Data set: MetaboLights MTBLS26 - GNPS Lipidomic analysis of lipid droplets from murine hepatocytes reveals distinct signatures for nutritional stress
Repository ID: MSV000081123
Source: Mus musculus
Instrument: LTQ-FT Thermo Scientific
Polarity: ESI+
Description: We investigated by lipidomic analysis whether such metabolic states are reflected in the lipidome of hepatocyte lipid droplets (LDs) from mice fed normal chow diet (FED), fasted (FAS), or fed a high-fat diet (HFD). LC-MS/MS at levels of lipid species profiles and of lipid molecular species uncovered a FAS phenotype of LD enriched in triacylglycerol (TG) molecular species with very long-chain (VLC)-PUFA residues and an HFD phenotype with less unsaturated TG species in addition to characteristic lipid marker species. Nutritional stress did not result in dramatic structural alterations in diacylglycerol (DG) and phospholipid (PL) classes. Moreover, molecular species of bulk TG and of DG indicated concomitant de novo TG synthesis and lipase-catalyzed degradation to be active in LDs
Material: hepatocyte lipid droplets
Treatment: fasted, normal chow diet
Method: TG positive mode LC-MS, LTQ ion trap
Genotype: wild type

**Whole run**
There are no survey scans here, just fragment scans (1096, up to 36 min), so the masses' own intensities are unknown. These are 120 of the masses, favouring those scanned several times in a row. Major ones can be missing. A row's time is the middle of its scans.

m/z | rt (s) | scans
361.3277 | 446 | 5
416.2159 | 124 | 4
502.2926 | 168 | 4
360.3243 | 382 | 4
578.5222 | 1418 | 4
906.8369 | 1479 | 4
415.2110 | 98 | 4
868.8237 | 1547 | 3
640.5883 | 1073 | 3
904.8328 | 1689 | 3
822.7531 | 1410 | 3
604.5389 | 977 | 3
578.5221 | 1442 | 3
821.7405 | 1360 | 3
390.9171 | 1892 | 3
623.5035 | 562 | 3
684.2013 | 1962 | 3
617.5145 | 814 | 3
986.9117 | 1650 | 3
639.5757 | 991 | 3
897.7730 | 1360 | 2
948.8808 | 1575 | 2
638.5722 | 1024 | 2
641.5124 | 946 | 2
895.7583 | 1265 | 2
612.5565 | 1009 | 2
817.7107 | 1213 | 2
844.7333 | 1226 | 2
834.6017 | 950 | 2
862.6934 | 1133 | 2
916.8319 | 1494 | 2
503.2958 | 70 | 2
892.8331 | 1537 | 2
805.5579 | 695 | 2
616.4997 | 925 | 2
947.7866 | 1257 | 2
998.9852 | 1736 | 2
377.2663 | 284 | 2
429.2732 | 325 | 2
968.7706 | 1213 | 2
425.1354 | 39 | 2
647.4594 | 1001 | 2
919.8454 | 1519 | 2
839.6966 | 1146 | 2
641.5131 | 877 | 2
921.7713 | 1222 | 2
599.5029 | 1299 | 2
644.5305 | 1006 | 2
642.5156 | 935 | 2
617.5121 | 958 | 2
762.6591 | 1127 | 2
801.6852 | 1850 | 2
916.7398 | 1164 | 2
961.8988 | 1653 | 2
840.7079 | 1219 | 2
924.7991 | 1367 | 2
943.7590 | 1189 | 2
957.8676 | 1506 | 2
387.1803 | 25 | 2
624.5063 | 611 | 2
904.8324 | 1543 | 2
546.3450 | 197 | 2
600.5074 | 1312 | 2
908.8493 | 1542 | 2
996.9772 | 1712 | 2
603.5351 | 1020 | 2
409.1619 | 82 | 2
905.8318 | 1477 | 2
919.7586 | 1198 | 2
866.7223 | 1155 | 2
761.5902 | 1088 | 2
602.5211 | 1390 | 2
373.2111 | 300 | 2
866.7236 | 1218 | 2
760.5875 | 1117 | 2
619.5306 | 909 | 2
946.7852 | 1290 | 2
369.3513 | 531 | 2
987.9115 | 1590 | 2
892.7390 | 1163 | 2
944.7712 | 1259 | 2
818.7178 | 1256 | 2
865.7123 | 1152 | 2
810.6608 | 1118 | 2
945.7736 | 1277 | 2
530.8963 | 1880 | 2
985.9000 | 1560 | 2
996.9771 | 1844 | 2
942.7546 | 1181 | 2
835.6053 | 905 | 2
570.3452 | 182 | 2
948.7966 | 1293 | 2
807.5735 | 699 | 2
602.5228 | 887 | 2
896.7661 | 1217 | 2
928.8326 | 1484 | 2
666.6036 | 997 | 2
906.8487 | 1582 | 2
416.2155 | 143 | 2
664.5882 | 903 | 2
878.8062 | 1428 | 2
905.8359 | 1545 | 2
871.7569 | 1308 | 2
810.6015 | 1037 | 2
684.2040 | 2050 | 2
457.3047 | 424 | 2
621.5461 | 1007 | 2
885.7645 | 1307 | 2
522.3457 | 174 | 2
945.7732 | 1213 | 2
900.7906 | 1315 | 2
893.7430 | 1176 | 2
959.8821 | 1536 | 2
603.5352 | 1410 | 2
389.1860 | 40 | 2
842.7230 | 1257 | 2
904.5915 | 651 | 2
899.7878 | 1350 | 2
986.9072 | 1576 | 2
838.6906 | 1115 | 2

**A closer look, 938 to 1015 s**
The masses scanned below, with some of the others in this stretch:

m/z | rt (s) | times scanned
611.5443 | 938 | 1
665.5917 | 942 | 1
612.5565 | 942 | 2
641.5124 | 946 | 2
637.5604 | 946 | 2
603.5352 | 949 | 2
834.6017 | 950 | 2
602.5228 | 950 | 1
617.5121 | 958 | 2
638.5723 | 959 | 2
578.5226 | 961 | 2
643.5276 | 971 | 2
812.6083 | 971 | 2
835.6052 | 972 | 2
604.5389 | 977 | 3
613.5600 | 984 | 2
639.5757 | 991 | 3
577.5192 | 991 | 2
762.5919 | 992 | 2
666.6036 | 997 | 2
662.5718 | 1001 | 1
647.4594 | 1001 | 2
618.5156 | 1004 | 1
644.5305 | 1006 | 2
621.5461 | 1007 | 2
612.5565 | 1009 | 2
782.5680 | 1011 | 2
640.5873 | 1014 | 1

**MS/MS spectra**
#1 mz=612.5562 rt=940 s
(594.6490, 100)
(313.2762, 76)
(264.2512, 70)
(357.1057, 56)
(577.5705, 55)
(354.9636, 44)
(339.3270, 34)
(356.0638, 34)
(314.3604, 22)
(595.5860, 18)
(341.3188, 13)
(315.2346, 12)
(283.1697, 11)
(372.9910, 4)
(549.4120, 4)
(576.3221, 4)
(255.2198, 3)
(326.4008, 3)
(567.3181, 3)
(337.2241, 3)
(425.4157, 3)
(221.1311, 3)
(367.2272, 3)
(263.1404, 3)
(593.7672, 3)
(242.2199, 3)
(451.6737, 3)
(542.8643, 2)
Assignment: Ion formula probably C37H74NO5+. Much of the strong signal is not assigned to this ion.

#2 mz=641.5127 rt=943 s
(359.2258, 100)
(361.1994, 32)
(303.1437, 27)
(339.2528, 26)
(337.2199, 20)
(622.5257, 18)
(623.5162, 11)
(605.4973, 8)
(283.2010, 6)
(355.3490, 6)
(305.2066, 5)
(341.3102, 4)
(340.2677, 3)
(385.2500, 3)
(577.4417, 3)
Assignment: Ion formula probably C41H69O5+. This ion alone may not settle the call. Much of the strong signal is not assigned to this ion.

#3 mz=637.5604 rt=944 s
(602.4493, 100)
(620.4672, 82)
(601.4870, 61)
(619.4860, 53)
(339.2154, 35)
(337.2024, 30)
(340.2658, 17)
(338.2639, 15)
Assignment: Ion formula probably C39H74NO5+. The selected precursor is its M+1 isotope peak.

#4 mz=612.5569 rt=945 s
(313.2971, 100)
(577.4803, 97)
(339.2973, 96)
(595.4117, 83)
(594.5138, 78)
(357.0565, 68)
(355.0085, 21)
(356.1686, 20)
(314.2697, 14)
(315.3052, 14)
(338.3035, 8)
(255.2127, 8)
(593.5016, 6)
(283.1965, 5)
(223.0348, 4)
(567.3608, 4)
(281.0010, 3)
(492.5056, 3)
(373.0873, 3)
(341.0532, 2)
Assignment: Ion formula probably C37H74NO5+. A better scan would help confirm this. Much of the strong signal is not assigned to this ion.

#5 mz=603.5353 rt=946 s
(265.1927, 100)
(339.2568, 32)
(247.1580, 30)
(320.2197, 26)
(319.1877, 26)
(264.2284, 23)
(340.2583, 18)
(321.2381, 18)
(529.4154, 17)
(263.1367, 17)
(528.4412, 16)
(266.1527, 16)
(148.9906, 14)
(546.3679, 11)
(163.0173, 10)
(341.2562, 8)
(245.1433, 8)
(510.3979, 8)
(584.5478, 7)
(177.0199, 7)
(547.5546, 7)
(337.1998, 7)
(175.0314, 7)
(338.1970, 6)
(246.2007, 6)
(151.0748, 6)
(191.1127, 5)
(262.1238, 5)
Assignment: Ion formula probably C39H71O4+.

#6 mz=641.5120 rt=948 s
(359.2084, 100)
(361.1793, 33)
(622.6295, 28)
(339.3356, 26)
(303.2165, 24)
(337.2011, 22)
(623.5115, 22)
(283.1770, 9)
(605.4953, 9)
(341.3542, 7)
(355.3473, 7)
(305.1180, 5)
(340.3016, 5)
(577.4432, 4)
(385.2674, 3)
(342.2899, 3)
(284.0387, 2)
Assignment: Ion formula probably C39H70NaO5+. This ion alone may not settle the call. Much of the strong signal is not assigned to this ion.

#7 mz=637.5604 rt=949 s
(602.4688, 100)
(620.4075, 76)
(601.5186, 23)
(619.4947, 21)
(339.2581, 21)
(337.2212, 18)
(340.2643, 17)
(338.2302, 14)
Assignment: Ion formula probably C39H74NO5+. The selected precursor is its M+1 isotope peak.

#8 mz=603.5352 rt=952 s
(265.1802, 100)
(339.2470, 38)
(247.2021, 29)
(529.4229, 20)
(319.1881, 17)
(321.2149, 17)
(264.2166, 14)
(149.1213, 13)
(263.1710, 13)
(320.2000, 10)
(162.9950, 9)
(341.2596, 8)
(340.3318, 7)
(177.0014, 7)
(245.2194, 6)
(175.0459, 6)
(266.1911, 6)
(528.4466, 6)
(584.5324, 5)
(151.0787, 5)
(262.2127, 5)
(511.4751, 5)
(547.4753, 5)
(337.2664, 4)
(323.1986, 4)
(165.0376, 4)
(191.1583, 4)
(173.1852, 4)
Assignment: Ion formula probably C39H71O4+.

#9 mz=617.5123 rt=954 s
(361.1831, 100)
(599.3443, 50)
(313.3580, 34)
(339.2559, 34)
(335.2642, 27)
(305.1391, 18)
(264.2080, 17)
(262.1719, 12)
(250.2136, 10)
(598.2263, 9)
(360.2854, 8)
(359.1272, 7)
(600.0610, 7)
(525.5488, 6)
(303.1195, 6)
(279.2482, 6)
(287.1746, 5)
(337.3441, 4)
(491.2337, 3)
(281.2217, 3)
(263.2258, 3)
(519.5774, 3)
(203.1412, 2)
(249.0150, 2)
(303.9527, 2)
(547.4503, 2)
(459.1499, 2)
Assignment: Ion formula probably C39H69O5+. Much of the strong signal is not assigned to this ion.

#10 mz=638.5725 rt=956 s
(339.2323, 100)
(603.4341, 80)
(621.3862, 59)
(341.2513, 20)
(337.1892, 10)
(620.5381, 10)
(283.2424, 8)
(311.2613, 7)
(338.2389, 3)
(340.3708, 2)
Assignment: Ion formula probably C39H76NO5+. A better scan would help confirm this. Much of the strong signal is not assigned to this ion.

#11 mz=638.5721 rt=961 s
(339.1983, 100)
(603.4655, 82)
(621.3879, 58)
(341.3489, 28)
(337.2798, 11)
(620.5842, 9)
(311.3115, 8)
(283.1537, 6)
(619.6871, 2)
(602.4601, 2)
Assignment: Ion formula probably C39H76NO5+. A better scan would help confirm this. Much of the strong signal is not assigned to this ion.

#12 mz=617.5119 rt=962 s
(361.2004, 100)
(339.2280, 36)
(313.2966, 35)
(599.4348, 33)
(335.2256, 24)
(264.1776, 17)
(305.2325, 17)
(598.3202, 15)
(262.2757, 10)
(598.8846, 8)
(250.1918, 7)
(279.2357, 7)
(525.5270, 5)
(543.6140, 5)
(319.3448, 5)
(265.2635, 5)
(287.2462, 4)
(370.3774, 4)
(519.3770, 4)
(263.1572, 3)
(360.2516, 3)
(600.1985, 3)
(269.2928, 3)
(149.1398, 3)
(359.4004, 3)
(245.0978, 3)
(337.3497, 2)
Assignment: Ion formula probably C37H70NaO5+. This ion alone may not settle the call. Much of the strong signal is not assigned to this ion.

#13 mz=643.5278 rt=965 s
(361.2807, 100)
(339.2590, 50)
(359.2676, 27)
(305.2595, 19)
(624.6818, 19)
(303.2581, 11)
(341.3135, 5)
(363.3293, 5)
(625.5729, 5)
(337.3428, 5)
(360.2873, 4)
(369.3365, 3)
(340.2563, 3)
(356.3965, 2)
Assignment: Ion formula probably C41H71O5+. This ion alone may not settle the call. Much of the strong signal is not assigned to this ion.

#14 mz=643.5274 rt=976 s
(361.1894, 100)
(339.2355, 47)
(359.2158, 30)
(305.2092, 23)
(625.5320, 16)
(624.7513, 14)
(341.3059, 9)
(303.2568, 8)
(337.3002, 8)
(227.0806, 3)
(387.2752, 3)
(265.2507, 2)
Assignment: Ion formula probably C41H71O5+. This ion alone may not settle the call. Much of the strong signal is not assigned to this ion.

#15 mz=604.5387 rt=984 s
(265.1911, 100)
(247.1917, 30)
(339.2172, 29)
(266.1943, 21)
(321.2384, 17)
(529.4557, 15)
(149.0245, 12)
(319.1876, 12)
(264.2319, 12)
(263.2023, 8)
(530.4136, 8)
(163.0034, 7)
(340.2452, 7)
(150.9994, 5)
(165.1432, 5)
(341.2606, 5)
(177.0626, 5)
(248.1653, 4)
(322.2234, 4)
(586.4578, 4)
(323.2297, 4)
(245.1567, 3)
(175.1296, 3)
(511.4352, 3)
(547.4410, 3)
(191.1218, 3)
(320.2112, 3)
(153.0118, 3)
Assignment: Ion formula probably C39H71O4+. The selected precursor is its M+1 isotope peak.

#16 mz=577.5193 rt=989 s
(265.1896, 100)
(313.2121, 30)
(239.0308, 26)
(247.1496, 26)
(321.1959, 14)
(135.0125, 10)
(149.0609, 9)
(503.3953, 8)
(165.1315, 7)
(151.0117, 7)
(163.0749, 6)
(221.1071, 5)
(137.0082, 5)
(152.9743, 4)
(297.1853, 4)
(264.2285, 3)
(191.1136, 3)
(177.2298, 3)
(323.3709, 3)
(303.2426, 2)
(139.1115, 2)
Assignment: Ion formula probably C37H69O4+. Much of the strong signal is not assigned to this ion.

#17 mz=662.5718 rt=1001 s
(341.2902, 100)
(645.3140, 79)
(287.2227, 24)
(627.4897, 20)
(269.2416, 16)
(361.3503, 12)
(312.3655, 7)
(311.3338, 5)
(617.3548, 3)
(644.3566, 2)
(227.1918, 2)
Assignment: Ion formula probably C41H76NO5+. Much of the strong signal is not assigned to this ion.

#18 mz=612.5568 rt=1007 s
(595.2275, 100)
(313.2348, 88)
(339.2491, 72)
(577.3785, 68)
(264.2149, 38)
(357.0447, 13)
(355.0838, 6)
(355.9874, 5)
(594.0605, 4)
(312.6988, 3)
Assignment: Ion formula probably C37H74NO5+. A better scan would help confirm this. Much of the strong signal is not assigned to this ion.

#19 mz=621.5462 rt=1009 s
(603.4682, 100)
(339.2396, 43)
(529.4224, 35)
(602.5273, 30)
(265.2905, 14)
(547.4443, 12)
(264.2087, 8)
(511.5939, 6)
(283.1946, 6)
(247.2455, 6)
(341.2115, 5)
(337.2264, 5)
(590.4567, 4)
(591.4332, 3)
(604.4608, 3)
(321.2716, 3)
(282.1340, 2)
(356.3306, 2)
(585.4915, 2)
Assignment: Ion formula probably C39H73O5+. This ion alone may not settle the call. Much of the strong signal is not assigned to this ion.

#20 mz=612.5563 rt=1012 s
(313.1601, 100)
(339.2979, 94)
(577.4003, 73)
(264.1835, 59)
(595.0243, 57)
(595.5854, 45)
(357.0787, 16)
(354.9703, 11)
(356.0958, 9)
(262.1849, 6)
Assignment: Ion formula probably C37H74NO5+. A better scan would help confirm this. Much of the strong signal is not assigned to this ion.

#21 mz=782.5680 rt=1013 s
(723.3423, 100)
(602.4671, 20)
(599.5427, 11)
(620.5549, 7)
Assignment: Ion formula probably C44H81NO8P+. Much of the strong signal is not assigned to this ion.

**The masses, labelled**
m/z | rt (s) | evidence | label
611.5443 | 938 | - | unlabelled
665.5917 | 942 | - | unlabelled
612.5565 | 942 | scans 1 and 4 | tentatively C37H74NO5+ (the spectrum may be mixed)
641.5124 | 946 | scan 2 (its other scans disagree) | tentatively C41H69O5+ (the spectrum may be mixed)
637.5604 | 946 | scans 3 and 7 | perhaps an isotope peak of C39H74NO5+
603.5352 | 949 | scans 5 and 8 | tentatively C39H71O4+
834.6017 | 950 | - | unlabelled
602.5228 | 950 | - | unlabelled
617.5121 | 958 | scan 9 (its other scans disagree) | tentatively C39H69O5+ (the spectrum may be mixed)
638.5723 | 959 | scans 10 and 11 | tentatively C39H76NO5+ (the spectrum may be mixed)
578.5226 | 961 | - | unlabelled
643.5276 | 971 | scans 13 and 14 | tentatively C41H71O5+ (the spectrum may be mixed)
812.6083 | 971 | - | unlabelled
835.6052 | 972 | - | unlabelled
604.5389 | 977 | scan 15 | perhaps an isotope peak of C39H71O4+
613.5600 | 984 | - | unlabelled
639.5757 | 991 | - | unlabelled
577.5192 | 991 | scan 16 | tentatively C37H69O4+ (the spectrum may be mixed)
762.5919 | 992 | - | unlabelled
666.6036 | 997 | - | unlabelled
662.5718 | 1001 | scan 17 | tentatively C41H76NO5+ (the spectrum may be mixed)
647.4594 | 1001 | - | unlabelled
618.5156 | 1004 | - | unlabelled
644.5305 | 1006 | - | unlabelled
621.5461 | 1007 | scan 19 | tentatively C39H73O5+ (the spectrum may be mixed)
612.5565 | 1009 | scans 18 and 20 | tentatively C37H74NO5+ (the spectrum may be mixed)
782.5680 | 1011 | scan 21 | tentatively C44H81NO8P+ (the spectrum may be mixed)
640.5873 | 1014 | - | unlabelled